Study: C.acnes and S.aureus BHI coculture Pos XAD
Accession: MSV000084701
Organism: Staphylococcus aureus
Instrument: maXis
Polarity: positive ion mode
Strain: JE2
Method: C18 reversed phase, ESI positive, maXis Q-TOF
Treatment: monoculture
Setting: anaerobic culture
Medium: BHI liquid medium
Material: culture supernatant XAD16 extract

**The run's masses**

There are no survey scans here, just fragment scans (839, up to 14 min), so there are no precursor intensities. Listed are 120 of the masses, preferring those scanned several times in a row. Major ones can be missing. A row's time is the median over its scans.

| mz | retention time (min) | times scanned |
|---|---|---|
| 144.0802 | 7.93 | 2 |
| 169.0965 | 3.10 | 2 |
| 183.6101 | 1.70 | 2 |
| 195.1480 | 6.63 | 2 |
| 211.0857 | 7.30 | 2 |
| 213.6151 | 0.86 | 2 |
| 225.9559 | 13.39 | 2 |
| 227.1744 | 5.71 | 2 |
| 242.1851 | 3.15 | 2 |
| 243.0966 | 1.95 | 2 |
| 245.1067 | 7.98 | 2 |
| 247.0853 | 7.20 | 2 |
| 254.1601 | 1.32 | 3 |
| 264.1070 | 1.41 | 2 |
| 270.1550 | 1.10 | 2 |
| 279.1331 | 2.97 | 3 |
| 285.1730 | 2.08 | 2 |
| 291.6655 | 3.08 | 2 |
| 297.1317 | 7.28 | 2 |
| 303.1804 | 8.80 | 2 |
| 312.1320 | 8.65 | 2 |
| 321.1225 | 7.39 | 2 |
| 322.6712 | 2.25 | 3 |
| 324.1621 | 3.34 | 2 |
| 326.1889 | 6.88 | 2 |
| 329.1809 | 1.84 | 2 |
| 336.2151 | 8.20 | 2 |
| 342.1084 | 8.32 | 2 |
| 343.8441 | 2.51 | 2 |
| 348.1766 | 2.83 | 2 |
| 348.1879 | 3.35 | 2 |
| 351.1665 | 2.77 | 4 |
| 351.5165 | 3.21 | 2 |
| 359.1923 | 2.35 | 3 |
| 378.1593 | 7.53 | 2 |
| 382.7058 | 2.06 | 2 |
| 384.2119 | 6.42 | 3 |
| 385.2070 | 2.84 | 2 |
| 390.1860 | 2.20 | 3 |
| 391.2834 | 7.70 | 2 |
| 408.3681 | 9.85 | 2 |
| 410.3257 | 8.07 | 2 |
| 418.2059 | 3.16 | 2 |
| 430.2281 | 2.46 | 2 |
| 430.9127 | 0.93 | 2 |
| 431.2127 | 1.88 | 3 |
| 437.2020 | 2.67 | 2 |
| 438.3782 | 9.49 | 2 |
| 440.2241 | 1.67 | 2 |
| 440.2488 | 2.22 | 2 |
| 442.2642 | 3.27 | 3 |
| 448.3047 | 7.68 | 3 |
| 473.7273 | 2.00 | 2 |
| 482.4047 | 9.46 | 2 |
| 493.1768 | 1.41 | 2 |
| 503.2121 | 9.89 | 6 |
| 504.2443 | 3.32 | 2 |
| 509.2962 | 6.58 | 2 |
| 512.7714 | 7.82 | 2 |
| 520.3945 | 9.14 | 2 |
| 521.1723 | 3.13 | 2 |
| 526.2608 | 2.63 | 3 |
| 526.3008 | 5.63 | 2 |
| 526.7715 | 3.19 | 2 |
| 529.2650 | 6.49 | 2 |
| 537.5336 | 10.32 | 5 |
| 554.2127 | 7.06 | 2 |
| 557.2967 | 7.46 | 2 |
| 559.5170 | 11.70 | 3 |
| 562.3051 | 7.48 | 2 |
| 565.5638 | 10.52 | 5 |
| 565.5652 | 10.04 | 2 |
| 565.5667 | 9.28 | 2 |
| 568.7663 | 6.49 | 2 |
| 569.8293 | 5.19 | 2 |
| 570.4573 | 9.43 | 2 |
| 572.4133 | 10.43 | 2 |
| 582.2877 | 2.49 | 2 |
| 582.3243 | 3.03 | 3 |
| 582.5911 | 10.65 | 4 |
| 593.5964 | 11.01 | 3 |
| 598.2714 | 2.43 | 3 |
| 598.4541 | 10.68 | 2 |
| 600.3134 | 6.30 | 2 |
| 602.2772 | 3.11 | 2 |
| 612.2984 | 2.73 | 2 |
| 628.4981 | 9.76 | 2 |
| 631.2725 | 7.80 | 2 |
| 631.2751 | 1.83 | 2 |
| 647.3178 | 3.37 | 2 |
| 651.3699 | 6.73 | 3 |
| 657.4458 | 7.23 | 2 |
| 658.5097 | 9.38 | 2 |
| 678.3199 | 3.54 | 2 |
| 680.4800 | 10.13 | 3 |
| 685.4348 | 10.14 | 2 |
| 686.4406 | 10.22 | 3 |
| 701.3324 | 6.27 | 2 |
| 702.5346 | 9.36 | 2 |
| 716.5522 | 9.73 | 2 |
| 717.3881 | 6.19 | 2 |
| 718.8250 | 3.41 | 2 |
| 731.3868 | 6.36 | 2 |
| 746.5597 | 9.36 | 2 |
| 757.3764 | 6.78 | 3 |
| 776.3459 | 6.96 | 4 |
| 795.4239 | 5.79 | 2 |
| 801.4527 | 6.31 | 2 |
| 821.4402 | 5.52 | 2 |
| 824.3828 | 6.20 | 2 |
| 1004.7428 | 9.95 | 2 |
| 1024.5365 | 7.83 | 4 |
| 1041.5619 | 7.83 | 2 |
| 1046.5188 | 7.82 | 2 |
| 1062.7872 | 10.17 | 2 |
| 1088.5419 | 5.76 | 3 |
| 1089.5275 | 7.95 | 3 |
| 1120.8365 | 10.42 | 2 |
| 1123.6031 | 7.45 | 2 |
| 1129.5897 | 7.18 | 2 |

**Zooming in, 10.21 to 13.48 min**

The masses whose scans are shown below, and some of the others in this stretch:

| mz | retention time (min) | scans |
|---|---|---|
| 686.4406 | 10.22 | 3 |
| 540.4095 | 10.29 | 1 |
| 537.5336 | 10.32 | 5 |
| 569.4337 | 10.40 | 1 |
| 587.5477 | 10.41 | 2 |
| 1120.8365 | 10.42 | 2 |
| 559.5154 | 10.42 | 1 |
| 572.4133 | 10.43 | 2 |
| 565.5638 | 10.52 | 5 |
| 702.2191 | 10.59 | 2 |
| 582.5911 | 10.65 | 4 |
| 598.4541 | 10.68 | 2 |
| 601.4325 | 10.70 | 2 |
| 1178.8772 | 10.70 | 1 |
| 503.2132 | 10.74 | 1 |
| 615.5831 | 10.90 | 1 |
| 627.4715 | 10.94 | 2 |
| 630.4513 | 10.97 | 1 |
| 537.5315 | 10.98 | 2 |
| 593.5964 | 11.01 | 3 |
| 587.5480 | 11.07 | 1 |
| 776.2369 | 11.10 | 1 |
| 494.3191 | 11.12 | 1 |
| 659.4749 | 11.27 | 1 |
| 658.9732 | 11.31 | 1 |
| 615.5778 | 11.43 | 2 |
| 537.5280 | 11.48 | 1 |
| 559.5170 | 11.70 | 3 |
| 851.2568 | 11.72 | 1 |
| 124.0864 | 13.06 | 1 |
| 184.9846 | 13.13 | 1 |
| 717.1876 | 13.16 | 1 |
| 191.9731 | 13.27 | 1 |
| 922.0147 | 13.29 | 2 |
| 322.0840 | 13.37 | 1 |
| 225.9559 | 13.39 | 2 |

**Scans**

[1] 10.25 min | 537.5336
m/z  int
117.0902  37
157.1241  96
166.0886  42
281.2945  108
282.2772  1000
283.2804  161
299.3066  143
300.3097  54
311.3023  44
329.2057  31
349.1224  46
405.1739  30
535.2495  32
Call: Tentatively N-[2-(hexadecanoylamino)ethyl]hexadecanamide, CCCCCCCCCCCCCCCC(=O)NCCNC(=O)CCCCCCCCCCCCCCC or a related isomer (C34H68N2O2, [M+H]+). Likely class: Fatty Acyls. This scan alone may not settle the call.

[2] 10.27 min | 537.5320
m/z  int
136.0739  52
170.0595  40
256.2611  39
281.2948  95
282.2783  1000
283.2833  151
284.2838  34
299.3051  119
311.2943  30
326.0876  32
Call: Tentatively N-[2-(hexadecanoylamino)ethyl]hexadecanamide, CCCCCCCCCCCCCCCC(=O)NCCNC(=O)CCCCCCCCCCCCCCC or a related isomer (C34H68N2O2, [M+H]+). This scan alone may not settle the call.

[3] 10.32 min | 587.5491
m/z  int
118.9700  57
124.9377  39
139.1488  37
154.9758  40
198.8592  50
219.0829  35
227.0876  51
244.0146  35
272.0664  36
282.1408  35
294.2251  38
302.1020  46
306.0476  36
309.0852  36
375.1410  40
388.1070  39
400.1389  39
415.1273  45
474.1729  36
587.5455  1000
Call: Best ion formula, uncertain: C36H72N2NaO2+. This ion alone may not settle the call.

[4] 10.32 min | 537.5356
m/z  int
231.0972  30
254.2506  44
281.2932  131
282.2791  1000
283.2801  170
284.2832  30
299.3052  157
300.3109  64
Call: Tentatively N-[2-(hexadecanoylamino)ethyl]hexadecanamide, CCCCCCCCCCCCCCCC(=O)NCCNC(=O)CCCCCCCCCCCCCCC or a related isomer (C34H68N2O2, [M+H]+). This scan alone may not settle the call.

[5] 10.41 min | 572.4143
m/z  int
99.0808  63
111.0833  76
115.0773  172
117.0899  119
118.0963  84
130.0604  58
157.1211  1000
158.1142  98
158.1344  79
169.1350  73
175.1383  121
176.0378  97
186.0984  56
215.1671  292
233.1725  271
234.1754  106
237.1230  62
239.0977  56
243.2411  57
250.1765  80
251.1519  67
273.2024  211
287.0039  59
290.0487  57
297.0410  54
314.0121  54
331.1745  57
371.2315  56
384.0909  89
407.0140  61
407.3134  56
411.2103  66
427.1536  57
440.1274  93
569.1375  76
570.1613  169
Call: Peaks explained: 157.1211 C9H17O2+, 117.0899 C6H13O2+, 99.0808 C6H11O+. Best ion formula, uncertain: C31H58NO8+.

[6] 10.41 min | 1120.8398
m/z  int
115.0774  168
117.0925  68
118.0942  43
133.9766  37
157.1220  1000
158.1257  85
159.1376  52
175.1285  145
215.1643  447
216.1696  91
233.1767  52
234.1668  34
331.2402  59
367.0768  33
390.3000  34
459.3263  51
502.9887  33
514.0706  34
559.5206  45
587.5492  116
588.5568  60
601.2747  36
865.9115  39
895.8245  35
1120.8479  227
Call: Small ions: 159.1376 C9H19O2+, 157.1220 C9H17O2+.

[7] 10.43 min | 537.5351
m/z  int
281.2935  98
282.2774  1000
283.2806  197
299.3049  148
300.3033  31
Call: Fragment formulas: 299.3049 C18H39N2O+, 282.2774 C18H36NO+, 281.2935 C18H37N2+. Tentatively N-[2-(hexadecanoylamino)ethyl]hexadecanamide, CCCCCCCCCCCCCCCC(=O)NCCNC(=O)CCCCCCCCCCCCCCC or a related isomer (C34H68N2O2, [M+H]+).

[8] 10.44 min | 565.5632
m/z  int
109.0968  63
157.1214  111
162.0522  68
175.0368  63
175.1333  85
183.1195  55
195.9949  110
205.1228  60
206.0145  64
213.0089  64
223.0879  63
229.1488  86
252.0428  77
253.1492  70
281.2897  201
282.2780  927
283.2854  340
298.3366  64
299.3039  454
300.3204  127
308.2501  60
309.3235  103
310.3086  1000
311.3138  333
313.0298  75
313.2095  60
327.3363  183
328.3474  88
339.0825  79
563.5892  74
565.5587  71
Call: Best ion formula, uncertain: C36H73N2O2+.
Candidates for C36H72N2O2 [M+H]+, with the chance of each:
N-[2-(hexadecanoylamino)ethyl]octadecanamide, CCCCCCCCCCCCCCCCCC(=O)NCCNC(=O)CCCCCCCCCCCCCCC: 21%
N-[4-(hexadecanoylamino)butyl]hexadecanamide, CCCCCCCCCCCCCCCC(=O)NCCCCNC(=O)CCCCCCCCCCCCCCC: 5%
other: 74%

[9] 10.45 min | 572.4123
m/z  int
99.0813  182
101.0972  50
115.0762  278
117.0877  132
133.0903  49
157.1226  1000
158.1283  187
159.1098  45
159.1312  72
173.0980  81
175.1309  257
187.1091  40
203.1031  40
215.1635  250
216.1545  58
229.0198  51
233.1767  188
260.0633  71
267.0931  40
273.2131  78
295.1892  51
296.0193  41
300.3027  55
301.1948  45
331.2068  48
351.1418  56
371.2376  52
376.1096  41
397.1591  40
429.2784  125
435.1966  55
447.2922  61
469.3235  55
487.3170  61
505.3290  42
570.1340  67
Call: Best ion formula, uncertain: C31H58NO8+. This scan alone may not settle the call.

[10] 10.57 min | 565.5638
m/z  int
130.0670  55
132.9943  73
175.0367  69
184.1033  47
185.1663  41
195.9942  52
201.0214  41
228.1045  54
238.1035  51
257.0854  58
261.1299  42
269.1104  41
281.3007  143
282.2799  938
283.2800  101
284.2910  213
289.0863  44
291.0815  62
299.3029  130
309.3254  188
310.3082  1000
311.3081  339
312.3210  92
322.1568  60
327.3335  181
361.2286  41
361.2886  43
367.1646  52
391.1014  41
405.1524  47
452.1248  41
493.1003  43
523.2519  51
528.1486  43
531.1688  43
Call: The ion is C36H73N2O2+. This scan alone may not settle the call.

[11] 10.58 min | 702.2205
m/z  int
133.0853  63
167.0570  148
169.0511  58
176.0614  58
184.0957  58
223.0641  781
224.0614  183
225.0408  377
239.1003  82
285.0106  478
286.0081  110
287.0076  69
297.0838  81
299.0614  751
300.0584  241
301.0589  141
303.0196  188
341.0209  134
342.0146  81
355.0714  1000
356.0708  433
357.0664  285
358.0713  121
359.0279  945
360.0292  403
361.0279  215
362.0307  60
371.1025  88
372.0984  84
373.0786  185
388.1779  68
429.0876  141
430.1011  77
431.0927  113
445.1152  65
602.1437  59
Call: Likely siloxane background ion.

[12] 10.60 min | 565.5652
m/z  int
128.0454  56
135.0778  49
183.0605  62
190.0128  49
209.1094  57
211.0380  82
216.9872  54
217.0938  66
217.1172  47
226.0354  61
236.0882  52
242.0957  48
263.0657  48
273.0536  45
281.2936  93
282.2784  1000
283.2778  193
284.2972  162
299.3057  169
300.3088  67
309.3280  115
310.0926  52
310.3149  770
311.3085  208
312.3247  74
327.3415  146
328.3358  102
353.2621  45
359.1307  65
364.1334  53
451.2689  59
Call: The ion is C36H73N2O2+. This scan alone may not settle the call.

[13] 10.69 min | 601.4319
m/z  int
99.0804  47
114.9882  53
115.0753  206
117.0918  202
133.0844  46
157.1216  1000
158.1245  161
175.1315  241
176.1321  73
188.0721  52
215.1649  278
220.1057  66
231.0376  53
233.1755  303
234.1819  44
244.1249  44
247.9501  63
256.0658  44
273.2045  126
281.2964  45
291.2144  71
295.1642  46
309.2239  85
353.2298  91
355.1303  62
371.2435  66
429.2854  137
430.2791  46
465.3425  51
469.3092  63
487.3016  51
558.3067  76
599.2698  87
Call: Small ions: 157.1216 C9H17O2+, 115.0753 C6H11O2+.

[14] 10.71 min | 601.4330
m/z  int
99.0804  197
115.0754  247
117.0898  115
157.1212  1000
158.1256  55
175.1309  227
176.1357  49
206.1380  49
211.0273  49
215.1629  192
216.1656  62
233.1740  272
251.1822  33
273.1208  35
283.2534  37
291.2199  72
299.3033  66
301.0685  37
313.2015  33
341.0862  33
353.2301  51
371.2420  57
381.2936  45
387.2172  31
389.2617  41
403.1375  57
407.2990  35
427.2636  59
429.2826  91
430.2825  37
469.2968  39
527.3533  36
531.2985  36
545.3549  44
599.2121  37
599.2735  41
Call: Small ions: 115.0754 C6H11O2+, 99.0804 C6H11O+.

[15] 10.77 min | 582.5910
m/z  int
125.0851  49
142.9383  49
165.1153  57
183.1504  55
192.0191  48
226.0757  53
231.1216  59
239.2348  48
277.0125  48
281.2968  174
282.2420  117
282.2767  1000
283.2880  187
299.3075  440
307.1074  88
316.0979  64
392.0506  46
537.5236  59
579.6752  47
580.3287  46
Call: Best ion formula, uncertain: C36H76N3O2+. This ion alone may not settle the call.

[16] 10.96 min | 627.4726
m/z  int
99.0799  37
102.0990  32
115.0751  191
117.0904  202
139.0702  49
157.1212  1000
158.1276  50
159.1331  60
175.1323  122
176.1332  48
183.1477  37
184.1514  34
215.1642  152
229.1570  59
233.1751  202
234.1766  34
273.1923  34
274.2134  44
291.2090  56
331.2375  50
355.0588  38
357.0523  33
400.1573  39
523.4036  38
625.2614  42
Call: Small ions: 117.0904 C6H13O2+, 115.0751 C6H11O2+.

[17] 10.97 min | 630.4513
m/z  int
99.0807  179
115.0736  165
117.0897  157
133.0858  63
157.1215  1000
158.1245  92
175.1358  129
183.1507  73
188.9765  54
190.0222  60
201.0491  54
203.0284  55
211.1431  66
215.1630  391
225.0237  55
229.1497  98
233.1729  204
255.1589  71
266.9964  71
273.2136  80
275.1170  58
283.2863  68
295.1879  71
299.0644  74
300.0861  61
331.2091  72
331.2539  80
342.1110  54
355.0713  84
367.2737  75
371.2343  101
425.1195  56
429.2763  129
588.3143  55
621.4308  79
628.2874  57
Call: Small ions: 133.0858 C6H13O3+, 99.0807 C6H11O+.

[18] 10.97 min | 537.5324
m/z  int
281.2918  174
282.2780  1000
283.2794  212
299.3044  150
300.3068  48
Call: Tentatively N-[2-(hexadecanoylamino)ethyl]hexadecanamide, CCCCCCCCCCCCCCCC(=O)NCCNC(=O)CCCCCCCCCCCCCCC or a related isomer (C34H68N2O2, [M+H]+). This scan alone may not settle the call.

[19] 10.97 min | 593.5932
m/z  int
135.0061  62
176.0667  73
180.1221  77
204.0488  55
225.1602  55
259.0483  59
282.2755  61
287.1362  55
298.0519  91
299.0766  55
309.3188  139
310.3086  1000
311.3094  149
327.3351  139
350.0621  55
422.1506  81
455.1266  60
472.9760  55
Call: Tentative formulas, best first: C38H77N2O2+, score 0.10.

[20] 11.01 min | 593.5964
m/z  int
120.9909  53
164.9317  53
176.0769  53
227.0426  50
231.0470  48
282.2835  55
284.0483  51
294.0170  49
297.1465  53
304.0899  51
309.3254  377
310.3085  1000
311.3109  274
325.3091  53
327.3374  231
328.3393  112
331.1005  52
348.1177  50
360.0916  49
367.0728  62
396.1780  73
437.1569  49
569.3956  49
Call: Tentatively CCCCCCCCCCCCCCCCCC(=O)NCCNC(=O)CCCCCCCCCCCCCCCCC or a related isomer (C38H76N2O2, [M+H]+). This scan alone may not settle the call.

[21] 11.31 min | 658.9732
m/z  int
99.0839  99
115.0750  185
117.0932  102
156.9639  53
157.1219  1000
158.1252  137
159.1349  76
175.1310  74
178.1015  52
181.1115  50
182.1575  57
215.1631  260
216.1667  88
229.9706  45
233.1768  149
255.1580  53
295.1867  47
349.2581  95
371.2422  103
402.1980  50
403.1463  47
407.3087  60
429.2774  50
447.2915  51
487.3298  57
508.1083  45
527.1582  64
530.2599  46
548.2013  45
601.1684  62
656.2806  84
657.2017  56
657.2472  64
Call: Small ions: 157.1219 C9H17O2+, 115.0750 C6H11O2+.

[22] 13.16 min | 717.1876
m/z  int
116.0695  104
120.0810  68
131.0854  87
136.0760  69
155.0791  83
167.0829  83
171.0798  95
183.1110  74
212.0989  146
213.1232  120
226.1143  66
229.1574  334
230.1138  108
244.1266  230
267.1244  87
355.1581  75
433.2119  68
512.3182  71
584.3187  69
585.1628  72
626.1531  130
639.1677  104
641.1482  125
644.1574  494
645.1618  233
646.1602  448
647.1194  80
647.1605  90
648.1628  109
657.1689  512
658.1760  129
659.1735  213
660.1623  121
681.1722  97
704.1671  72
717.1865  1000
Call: Mass differences fit C2H4O2 to 657.1689. Small ions: 131.0854 C10H11+, 120.0810 C8H10N+, 116.0695 C5H10NO2+.

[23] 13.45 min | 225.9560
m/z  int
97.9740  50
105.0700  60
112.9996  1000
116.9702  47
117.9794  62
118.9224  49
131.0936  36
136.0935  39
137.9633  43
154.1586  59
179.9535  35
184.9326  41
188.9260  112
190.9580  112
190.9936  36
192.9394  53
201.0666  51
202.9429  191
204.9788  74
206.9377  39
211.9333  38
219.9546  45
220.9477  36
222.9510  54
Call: Likely inorganic or metal-containing ion.

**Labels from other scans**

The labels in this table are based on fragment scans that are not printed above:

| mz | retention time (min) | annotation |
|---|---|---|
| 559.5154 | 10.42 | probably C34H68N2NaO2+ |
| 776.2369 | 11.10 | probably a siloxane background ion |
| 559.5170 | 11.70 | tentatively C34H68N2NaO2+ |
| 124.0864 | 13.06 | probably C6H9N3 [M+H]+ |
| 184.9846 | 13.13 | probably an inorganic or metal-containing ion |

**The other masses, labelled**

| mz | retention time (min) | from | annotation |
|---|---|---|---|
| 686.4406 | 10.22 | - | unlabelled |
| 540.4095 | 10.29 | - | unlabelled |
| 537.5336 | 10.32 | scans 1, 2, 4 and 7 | tentatively N-[2-(hexadecanoylamino)ethyl]hexadecanamide or an isomer, C34H68N2O2 [M+H]+, usually a lab contaminant |
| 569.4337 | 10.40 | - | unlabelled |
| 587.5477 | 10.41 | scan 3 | tentatively C36H72N2NaO2+ |
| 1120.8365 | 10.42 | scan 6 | unlabelled |
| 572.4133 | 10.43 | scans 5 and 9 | tentatively C31H58NO8+ |
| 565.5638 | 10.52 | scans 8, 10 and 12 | tentatively C36H73N2O2+ |
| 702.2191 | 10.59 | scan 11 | probably a siloxane background ion |
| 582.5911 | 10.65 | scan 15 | tentatively C36H76N3O2+ |
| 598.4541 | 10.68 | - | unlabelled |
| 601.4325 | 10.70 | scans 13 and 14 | unlabelled |
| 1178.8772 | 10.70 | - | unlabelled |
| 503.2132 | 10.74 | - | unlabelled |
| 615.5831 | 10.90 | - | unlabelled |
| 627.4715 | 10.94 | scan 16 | unlabelled |
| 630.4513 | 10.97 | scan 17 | unlabelled |
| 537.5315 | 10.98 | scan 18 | tentatively N-[2-(hexadecanoylamino)ethyl]hexadecanamide or an isomer, C34H68N2O2 [M+H]+, usually a lab contaminant |
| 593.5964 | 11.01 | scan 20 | tentatively CCCCCCCCCCCCCCCCCC(=O)NCCNC(=O)CCCCCCCCCCCCCCCCC or an isomer, C38H76N2O2 [M+H]+, usually a lab contaminant |
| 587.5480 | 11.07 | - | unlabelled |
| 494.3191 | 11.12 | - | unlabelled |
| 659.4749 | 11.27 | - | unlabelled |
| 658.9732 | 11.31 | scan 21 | unlabelled |
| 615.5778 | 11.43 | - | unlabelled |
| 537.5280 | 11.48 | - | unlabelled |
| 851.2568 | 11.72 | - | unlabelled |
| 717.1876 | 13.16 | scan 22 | unlabelled |
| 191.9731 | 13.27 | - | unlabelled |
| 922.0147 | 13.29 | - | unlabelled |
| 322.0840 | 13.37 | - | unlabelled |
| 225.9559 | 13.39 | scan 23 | probably an inorganic or metal-containing ion |